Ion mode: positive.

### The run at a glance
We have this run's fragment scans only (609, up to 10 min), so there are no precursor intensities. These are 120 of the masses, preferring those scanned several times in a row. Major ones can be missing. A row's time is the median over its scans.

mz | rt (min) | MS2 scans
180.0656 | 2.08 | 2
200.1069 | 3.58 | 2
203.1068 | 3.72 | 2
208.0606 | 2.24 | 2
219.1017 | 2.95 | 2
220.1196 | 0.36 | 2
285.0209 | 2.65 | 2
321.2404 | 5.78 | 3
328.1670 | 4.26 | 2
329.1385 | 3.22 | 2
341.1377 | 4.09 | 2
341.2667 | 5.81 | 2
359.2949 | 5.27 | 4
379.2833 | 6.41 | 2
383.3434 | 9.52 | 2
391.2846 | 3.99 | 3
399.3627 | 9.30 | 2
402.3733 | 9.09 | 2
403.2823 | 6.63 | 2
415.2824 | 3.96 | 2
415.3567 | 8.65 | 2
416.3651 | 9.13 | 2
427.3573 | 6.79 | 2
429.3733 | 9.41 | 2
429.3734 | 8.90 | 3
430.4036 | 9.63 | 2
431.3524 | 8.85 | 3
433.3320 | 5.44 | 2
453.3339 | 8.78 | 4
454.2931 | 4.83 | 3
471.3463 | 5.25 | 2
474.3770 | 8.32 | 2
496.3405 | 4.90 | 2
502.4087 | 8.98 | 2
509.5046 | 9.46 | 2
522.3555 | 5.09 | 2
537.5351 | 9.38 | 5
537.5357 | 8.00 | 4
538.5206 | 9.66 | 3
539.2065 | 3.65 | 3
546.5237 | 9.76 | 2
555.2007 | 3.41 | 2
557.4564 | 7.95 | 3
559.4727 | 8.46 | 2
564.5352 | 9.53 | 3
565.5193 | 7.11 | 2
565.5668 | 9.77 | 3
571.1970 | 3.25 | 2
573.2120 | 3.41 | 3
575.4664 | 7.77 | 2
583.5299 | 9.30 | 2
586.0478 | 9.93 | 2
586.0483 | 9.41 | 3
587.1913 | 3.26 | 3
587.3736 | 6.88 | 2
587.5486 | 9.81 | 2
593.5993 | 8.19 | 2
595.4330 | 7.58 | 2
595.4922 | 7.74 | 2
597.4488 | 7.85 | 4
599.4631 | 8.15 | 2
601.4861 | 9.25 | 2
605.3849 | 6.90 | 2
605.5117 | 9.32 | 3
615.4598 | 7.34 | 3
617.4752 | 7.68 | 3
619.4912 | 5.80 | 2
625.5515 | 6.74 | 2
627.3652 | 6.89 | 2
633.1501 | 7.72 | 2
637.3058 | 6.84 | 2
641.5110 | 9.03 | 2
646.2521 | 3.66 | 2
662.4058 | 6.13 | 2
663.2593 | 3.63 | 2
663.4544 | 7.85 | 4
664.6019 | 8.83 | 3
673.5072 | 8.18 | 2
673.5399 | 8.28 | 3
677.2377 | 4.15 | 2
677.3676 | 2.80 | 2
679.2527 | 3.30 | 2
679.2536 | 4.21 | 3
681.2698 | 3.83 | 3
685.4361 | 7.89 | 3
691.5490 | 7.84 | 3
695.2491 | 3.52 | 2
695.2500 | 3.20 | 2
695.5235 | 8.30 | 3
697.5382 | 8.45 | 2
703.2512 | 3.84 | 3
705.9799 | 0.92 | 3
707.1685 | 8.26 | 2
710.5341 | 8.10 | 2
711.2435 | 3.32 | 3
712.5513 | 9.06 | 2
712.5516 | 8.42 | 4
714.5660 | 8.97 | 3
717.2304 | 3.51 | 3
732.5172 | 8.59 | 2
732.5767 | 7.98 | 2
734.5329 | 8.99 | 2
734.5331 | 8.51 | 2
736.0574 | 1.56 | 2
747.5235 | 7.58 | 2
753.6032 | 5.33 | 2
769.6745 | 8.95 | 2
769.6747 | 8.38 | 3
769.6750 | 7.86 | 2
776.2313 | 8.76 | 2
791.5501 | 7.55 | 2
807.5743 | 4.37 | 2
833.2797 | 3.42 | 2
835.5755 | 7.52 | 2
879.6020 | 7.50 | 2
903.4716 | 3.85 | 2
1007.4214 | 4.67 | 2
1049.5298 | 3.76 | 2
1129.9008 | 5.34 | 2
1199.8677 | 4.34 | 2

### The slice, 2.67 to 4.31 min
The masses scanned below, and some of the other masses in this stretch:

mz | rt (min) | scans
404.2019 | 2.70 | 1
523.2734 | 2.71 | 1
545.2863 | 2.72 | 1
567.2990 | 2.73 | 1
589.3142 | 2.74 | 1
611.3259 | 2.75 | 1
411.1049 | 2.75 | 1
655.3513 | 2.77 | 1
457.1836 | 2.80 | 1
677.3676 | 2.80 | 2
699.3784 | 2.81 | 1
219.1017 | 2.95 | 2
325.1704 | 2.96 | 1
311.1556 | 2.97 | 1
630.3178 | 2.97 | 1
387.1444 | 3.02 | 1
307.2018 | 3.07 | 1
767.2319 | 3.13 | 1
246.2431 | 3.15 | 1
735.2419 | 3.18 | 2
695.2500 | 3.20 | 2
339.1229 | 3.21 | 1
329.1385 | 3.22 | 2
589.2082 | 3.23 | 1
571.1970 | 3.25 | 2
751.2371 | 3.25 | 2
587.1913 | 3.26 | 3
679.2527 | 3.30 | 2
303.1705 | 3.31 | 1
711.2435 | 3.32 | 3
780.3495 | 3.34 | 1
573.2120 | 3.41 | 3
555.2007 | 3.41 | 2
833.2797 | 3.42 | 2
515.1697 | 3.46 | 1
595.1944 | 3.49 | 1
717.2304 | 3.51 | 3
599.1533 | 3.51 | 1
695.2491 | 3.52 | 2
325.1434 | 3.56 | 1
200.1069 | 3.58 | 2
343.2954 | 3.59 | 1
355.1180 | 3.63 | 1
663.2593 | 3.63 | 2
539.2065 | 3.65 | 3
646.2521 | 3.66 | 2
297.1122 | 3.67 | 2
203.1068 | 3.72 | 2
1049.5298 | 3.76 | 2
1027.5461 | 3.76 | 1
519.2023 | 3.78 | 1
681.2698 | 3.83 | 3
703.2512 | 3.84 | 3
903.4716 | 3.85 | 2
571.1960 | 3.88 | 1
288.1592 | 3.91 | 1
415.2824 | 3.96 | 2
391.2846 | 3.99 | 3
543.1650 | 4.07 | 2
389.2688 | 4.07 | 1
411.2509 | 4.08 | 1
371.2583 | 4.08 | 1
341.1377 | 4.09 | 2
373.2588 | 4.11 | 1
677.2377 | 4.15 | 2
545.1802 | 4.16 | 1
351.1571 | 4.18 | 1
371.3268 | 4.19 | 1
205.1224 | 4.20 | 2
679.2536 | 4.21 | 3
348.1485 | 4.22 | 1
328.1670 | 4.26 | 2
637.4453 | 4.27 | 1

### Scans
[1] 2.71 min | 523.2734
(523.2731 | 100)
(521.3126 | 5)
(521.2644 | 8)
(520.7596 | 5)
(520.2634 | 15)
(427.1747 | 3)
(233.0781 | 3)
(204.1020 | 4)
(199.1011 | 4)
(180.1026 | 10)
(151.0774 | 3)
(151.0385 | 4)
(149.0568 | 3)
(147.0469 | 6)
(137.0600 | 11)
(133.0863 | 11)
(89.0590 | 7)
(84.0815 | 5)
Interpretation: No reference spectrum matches. Formula: undetermined. By mass alone: 137.0600 C8H9O2+, 133.0863 C6H13O3+. Possible markers: 133.0863 (polyethylene glycol unit).

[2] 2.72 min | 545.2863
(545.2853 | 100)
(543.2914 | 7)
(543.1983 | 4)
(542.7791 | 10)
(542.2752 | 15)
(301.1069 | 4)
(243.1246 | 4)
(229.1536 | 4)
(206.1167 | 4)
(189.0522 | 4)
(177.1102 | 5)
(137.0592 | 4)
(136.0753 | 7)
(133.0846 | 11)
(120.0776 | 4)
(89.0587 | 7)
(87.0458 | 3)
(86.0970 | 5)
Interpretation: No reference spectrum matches. Formula: undetermined. By mass alone: 136.0753 C8H10NO+, 86.0970 C5H12N+. Possible markers: 136.0753 (tyrosine immonium), 86.0970 (leucine or isoleucine immonium).

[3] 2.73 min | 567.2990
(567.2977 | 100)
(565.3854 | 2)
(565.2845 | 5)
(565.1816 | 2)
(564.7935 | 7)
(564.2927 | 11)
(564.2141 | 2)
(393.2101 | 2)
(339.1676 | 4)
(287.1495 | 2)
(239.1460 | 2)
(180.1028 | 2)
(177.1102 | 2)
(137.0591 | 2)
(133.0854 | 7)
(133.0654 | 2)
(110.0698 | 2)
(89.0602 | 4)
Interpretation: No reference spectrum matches. Formula: undetermined. By mass alone: 89.0602 C4H9O2+. Possible markers: 89.0602 (polyethylene glycol unit).

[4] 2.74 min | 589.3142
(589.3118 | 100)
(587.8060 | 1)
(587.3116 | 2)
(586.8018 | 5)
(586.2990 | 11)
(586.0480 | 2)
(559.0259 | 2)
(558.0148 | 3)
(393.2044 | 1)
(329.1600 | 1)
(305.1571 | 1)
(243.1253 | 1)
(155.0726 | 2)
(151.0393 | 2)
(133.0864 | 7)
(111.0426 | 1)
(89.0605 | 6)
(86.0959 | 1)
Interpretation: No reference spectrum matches. Formula: undetermined. By mass alone: 133.0864 C6H13O3+, 86.0959 C5H12N+. Possible markers: 133.0864 (polyethylene glycol unit).

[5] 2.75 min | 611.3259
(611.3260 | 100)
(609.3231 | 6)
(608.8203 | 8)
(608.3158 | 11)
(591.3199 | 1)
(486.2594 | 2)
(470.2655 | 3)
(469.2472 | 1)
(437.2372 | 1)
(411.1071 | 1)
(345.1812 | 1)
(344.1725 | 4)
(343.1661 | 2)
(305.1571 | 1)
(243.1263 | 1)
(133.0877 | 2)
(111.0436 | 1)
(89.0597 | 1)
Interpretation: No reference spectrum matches. Formula: undetermined. By mass alone: 111.0436 C6H7O2+, 89.0597 C4H9O2+.

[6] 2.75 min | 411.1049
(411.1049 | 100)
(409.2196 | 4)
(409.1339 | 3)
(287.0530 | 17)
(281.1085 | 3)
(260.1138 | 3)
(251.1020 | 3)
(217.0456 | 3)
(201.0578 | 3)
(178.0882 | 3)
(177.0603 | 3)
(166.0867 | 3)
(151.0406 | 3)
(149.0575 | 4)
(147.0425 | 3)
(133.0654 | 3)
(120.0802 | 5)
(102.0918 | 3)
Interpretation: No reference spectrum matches. Formula: undetermined. By mass alone: 166.0867 C9H12NO2+, 102.0918 C5H12NO+.

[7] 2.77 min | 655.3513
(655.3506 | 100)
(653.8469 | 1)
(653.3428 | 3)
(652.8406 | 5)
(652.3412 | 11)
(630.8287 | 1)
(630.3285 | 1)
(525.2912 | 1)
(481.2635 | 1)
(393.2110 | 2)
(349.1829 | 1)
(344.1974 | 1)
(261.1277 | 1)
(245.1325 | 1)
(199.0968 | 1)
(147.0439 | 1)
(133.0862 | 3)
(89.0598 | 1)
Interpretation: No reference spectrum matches. Formula: undetermined. By mass alone: 133.0862 C6H13O3+, 89.0598 C4H9O2+. Possible markers: 133.0862 (polyethylene glycol unit).

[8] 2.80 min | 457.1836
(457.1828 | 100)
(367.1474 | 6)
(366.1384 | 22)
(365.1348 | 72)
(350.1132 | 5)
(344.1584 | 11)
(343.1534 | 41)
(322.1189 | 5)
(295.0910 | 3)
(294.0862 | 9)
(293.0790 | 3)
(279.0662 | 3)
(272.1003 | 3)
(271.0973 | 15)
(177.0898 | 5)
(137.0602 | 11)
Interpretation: Fragment formulas: 365.1348 C20H22NaO5+, 343.1534 C20H23O5+, 271.0973 C16H15O4+, 137.0602 C8H9O2+. Likely formula C23H30O8 ([M+Na]+, ion C23H30NaO8+).

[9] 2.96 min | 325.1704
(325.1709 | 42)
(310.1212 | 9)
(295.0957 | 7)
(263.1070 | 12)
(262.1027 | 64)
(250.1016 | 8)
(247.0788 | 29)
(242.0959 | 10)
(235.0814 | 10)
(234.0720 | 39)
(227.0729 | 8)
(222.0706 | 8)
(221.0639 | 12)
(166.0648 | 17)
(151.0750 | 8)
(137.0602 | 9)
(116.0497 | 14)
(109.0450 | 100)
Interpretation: Marker ions: 109.0450 fluorobenzyl. Putatively Citalopram (C20H21FN2O, [M+H]+): CN(C)CCCC1(c2ccc(F)cc2)OCc2cc(C#N)ccc21

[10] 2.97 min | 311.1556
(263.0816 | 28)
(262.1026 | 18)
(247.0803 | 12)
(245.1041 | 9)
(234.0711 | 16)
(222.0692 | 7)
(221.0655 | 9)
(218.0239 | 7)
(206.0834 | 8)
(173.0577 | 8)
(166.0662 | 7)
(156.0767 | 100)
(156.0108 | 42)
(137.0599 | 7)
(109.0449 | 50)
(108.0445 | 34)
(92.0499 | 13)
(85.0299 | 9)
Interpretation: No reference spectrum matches. Formula: undetermined. By mass alone: 108.0445 C6H6NO+, 92.0499 C6H6N+.

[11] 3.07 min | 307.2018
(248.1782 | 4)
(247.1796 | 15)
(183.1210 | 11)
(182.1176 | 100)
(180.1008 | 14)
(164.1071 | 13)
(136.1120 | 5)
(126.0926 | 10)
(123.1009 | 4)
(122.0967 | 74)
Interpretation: Fragments: 182.1176 C10H16NO2+, 122.0967 C8H12N+. Ion formula probably C17H27N2O3+.

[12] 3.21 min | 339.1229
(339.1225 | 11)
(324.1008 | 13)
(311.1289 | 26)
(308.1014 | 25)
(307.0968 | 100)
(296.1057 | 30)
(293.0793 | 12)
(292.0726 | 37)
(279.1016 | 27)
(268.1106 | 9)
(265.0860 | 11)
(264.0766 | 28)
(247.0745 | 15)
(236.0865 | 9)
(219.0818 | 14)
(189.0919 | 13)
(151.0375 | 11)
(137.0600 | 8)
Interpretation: The ion is C20H19O5+.

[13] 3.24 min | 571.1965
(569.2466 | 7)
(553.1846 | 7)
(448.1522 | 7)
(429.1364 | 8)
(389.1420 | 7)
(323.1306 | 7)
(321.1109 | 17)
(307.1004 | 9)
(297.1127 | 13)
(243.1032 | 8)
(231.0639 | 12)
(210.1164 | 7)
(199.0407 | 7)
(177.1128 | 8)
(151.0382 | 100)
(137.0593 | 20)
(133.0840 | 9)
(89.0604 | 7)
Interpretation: Fragments: 553.1846 C27H22FN10O3+, 321.1109 C13H14FN6O3+, 231.0639 C6H8FN6O3+, 137.0593 C8H9O2+. Level 4: C27H24FN10O4+.

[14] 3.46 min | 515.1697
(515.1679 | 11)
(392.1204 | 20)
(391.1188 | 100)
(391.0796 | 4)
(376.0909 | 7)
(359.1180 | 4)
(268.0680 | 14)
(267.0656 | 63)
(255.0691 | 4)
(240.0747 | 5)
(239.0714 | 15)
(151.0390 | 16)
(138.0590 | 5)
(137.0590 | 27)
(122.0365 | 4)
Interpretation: Fragments: 391.1188 C23H19O6+, 267.0656 C16H11O4+, 137.0590 C8H9O2+. Likely formula C30H26O8 ([M+H]+, ion C30H27O8+).
Structure candidates for C30H26O8 [M+H]+, most likely first:
  Gnetulin, COc1cc(C=C2c3cc(O)cc(O)c3C(c3ccc(O)c(OC)c3)C2c2cc(O)cc(O)c2)ccc1O 0.18
  Gneafricanin F, COc1cc(C2c3c(O)cc(O)cc3C3C(c4ccc(O)c(OC)c4)c4c(O)cc(O)cc4C23)ccc1O 0.15
  COc1cc(C2c3c(O)cc(O)cc3C3c4c(O)cc(O)cc4C2C3c2ccc(O)c(OC)c2)ccc1O 0.06
  other 0.61

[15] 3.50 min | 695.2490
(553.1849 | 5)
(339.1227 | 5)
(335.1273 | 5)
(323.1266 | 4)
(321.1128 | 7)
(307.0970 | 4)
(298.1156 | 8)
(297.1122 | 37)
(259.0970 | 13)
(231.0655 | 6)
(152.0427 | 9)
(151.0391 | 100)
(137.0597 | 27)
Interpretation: Fragments: 297.1122 C18H17O4+, 151.0391 C8H7O3+. The ion is C40H39O11+.

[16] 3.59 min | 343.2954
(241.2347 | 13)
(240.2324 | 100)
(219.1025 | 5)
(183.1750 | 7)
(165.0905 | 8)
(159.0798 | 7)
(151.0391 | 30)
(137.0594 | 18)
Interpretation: Fragment formulas: 240.2324 C15H30NO+, 165.0905 C10H13O2+, 137.0594 C8H9O2+. The ion is C19H39N2O3+. Class: Carboxylic acids and derivatives.

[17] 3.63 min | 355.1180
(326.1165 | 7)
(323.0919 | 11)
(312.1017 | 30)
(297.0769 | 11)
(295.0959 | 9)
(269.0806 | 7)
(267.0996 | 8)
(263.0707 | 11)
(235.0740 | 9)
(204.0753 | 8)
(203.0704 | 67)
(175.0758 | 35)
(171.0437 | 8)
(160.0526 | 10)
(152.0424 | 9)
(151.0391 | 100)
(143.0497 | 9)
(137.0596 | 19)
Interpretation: Assigned ions: 323.0919 C19H15O5+, 263.0707 C17H11O3+, 203.0704 C12H11O3+, 175.0758 C11H11O2+, 151.0391 C8H7O3+, 137.0596 C8H9O2+. Likely formula C20H18O6 ([M+H]+, ion C20H19O6+).
Structure candidates for C20H18O6 [M+H]+, most likely first:
  Preussidone, COc1cc(C2=CC(=O)C(C)(c3ccc(O)c(OC)c3)C2=O)ccc1O 0.19
  COc1cc(C2Oc3c(OC)cc(C=CC=O)cc3C2C=O)ccc1O 0.08
  COc1cc(C=C(C=O)C(C=O)=Cc2ccc(O)c(OC)c2)ccc1O 0.05
  COc1cc(-c2oc(-c3ccc(O)c(OC)c3)c(C=O)c2C)ccc1O (in silico) 0.03
  other 0.65

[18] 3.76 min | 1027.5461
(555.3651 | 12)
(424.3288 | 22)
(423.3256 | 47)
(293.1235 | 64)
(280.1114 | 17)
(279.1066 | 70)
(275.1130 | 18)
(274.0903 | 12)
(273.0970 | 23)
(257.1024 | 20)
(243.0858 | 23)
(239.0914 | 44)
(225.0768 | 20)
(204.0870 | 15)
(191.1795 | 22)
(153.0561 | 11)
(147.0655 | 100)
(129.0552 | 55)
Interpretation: Peaks explained: 293.1235 C12H21O8+, 279.1066 C11H19O8+, 147.0655 C6H11O4+, 129.0552 C6H9O3+. Likely formula C52H82O20 ([M+H]+, ion C52H83O20+).
Structure candidates for C52H82O20 [M+H]+, most likely first:
  C=C1CCC2(C(=O)OC3OC(CO)C(O)C(O)C3O)CCC3(C)C(=CCC4C5(C)CCC(OC6OCC(O)C(O)C6OC6OC(C)C(O)C(OC7OC(C)C(O)C(O)C7O)C6O)C(C)(C)C5CCC43C)C2C1 (in silico) 0.17
  C=C1CCC2(C(=O)O)CCC3(C)C(=CCC4C5(C)CCC(OC6OCC(O)C(O)C6OC6OC(C)C(O)C(OC7OC(CO)C(O)C(OC8OC(C)C(O)C(O)C8O)C7O)C6O)C(C)(C)C5CCC43C)C2C1 0.08
  other 0.75

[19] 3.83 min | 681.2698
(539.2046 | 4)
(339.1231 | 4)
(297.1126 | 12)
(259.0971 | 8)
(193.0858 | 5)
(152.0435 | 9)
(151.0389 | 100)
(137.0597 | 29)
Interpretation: Fragment formulas: 151.0389 C8H7O3+, 137.0597 C8H9O2+. [M+H]+ of C40H40O10; best candidate, uncertain: Ramonanin B, (rel)-, C=C1C(c2ccc(O)c(OC)c2)OC(c2ccc(O)c(OC)c2)C12CCC1=C(C2)C(c2ccc(O)c(OC)c2)OC1c1ccc(O)c(OC)c1.
Structure candidates for C40H40O10 [M+H]+, most likely first:
  Ramonanin B, (rel)-, C=C1C(c2ccc(O)c(OC)c2)OC(c2ccc(O)c(OC)c2)C12CCC1=C(C2)C(c2ccc(O)c(OC)c2)OC1c1ccc(O)c(OC)c1 0.69
  other 0.31

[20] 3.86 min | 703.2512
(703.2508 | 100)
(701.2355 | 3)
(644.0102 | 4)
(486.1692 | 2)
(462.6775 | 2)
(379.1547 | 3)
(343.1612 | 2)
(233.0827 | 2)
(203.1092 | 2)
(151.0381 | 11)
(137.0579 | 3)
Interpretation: Comes out with scan 19, and the two masses fit one molecule, C40H40O10, as [M+H]+ there and [M+Na]+ here. The ion is then C40H40NaO10+.
Structure candidates for C40H40O10 [M+Na]+, most likely first:
  Ramonanin B, (rel)-, C=C1C(c2ccc(O)c(OC)c2)OC(c2ccc(O)c(OC)c2)C12CCC1=C(C2)C(c2ccc(O)c(OC)c2)OC1c1ccc(O)c(OC)c1 0.27
  C=C1C(c2ccc(O)c(OC)c2)OC(c2ccc(O)c(OC)c2)C12CCC1=C(C2)C(c2ccc(O)c(CO)c2)OC1c1ccc(O)c(CO)c1 0.03
  other 0.70

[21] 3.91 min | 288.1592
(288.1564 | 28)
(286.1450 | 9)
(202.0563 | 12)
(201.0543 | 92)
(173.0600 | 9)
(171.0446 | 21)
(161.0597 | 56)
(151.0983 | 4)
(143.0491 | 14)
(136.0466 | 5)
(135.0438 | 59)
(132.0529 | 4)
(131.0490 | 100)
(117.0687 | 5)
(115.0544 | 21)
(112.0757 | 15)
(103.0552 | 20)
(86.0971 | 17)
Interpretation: Likely formula C17H21NO3 ([M+H]+, ion C17H22NO3+).
Structure candidates for C17H21NO3 [M+H]+, most likely first:
  5-(1,3-benzodioxol-5-yl)-1-piperidin-1-ylpent-4-en-1-one, O=C(CCC=Cc1ccc2c(c1)OCO2)N1CCCCC1 (in silico) 0.15
  other 0.85

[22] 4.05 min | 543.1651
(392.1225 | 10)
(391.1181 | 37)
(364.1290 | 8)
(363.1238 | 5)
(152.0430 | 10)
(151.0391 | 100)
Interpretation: Peaks explained: 391.1181 C23H19O6+, 363.1238 C22H19O5+, 151.0391 C8H7O3+. Ion formula probably C31H27O9+.

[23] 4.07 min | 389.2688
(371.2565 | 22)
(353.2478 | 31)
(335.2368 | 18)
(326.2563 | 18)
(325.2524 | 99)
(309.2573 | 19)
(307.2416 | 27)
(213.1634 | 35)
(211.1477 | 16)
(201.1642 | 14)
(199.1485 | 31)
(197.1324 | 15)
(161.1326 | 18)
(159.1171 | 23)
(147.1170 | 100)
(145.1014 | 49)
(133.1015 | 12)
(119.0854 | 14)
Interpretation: Fragments: 325.2524 C23H33O+, 147.1170 C11H15+. The ion is C24H37O4+.

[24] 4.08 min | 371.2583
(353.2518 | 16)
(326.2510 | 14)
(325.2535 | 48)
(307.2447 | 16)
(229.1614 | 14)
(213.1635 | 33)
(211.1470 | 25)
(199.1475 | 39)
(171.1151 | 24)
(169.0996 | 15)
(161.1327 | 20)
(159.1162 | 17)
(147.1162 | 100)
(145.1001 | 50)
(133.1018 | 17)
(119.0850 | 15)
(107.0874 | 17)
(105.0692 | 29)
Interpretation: Assigned ions: 325.2535 C23H33O+, 147.1162 C11H15+. The ion is C24H35O3+.
Structure candidates for C24H34O3 [M+H]+, most likely first:
  CC(CCC(=O)O)C1CCC2C3C=CC4C=CCCC4(C)C3CC(=O)C12C (in silico) 0.10
  3-Oxo-5beta-chola-8(14),11-dien-24-oic Acid, CC(CCC(=O)O)C1CCC2=C3CCC4CC(=O)CCC4(C)C3C=CC21C 0.04
  other 0.86

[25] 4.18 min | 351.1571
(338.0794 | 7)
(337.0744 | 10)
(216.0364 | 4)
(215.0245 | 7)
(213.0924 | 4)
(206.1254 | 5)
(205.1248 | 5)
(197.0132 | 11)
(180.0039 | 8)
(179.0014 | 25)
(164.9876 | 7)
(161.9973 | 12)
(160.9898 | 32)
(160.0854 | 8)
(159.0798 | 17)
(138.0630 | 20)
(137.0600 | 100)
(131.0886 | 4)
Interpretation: Fragments: 159.0798 C11H11O+, 137.0600 C8H9O2+. Likely formula C20H24O4 ([M+Na]+, ion C20H24NaO4+).
Structure candidates for C20H24O4 [M+Na]+, most likely first:
  Guaiacin, COc1cc(C2c3cc(O)c(OC)cc3CC(C)C2C)ccc1O 0.16
  Dihydrodehydrodiisoeugenol, CCCc1cc(OC)c2c(c1)C(C)C(c1ccc(O)c(OC)c1)O2 0.05
  other 0.79

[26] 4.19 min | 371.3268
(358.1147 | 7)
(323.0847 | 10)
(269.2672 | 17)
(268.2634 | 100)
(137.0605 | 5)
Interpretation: Assigned product ions: 268.2634 C17H34NO+, 137.0605 C8H9O2+. The ion is C21H43N2O3+.

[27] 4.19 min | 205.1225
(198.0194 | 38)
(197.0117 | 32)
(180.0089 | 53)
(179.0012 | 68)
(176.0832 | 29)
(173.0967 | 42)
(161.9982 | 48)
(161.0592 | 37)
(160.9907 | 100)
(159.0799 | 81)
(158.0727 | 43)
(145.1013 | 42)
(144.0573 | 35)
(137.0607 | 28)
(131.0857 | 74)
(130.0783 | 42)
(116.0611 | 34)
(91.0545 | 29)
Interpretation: Fragment formulas: 173.0967 C12H13O+, 159.0799 C11H11O+, 131.0857 C10H11+. Ion formula probably C13H17O2+.

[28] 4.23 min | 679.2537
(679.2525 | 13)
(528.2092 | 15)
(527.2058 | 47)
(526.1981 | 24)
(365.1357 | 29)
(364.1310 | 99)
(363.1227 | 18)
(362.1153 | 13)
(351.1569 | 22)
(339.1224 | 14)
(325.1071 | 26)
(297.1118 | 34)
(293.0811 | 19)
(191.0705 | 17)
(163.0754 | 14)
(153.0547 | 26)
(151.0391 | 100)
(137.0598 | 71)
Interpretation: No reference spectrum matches. Ranked ion formulas (unconfirmed): C26H44N2NaO17+, score 0.10. By mass alone: 153.0547 C8H9O3+, 137.0598 C8H9O2+.

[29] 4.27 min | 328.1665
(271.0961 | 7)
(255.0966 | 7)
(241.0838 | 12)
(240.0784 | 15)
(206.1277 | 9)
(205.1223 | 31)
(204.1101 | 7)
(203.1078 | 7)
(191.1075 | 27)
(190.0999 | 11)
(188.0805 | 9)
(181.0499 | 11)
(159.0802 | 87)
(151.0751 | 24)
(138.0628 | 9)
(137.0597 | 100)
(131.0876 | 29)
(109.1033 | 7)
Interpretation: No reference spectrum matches. Ranked ion formulas (unconfirmed): C18H22N3O3+, score 0.15.

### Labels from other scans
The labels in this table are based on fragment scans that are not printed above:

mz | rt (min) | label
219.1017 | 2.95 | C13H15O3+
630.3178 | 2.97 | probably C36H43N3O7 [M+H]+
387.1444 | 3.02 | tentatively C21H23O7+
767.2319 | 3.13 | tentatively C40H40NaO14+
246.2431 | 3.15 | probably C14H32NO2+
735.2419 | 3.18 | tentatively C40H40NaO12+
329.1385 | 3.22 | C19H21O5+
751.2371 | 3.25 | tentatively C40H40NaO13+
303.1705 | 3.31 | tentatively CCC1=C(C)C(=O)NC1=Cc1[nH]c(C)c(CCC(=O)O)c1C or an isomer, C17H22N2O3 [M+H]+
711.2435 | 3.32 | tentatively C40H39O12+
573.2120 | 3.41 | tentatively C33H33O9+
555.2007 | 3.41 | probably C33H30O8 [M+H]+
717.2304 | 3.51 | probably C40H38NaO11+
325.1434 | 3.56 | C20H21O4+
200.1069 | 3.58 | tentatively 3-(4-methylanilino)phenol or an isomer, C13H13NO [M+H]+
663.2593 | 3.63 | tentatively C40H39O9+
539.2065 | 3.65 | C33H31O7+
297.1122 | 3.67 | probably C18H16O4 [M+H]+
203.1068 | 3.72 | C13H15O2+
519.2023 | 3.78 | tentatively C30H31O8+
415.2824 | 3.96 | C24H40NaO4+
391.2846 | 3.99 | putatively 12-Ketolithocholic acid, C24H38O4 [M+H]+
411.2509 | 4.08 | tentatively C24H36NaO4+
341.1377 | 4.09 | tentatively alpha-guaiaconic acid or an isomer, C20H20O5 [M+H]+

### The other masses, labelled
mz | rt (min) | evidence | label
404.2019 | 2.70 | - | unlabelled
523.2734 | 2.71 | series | probably an ethoxylated polymer, in a series 44.026 Da apart in neutral mass
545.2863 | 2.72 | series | probably an ethoxylated polymer, in a series 44.026 Da apart in neutral mass
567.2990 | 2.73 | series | probably an ethoxylated polymer, in a series 44.026 Da apart in neutral mass
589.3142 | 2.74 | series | probably an ethoxylated polymer, in a series 44.026 Da apart in neutral mass
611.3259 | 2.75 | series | probably an ethoxylated polymer, in a series 44.026 Da apart in neutral mass
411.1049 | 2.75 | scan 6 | unlabelled
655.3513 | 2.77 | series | probably an ethoxylated polymer, in a series 44.026 Da apart in neutral mass
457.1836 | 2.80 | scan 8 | probably C23H30O8 [M+Na]+
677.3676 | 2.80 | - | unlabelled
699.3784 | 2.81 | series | probably an ethoxylated polymer, in a series 44.026 Da apart in neutral mass
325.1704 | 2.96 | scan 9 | putatively Citalopram, C20H21FN2O [M+H]+
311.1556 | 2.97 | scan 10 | unlabelled
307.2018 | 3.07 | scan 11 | tentatively C17H27N2O3+
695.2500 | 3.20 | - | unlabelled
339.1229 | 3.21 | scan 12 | C20H19O5+
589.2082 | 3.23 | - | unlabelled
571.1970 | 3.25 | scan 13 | C27H24FN10O4+
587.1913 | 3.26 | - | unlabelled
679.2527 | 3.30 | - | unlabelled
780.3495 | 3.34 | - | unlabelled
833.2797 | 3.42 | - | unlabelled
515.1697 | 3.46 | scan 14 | probably C30H26O8 [M+H]+
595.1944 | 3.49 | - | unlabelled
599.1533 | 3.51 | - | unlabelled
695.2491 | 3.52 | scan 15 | C40H39O11+
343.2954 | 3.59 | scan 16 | C19H39N2O3+
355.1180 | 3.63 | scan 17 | probably C20H18O6 [M+H]+
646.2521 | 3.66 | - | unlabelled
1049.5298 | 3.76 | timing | probably [M+Na]+ of the molecule that gives 1027.5461 (C52H82O20)
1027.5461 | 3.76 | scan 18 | probably C52H82O20 [M+H]+
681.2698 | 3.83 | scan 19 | tentatively Ramonanin B, (rel)-, C40H40O10 [M+H]+
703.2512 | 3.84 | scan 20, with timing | probably [M+Na]+ of the molecule that gives 681.2698 (tentatively Ramonanin B, (rel)-)
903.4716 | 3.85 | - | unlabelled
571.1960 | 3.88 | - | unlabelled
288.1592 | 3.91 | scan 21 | probably C17H21NO3 [M+H]+
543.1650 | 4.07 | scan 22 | tentatively C31H27O9+
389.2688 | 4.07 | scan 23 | C24H37O4+
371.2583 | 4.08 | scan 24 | C24H35O3+
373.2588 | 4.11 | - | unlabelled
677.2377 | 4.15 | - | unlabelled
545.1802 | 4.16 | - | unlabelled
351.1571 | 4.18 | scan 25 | probably C20H24O4 [M+Na]+
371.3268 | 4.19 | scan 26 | C21H43N2O3+
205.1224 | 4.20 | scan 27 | tentatively C13H17O2+
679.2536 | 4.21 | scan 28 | unlabelled
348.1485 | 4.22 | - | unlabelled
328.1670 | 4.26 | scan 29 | unlabelled
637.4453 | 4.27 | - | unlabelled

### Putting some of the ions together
- At 3.76 min, 2 masses probably come from one molecule, C52H82O20: 1027.5461 [M+H]+ and 1049.5298 [M+Na]+.
- At 3.83 min, 2 masses probably come from one molecule, tentatively Ramonanin B, (rel)- (C40H40O10): 681.2698 [M+H]+ and 703.2512 [M+Na]+.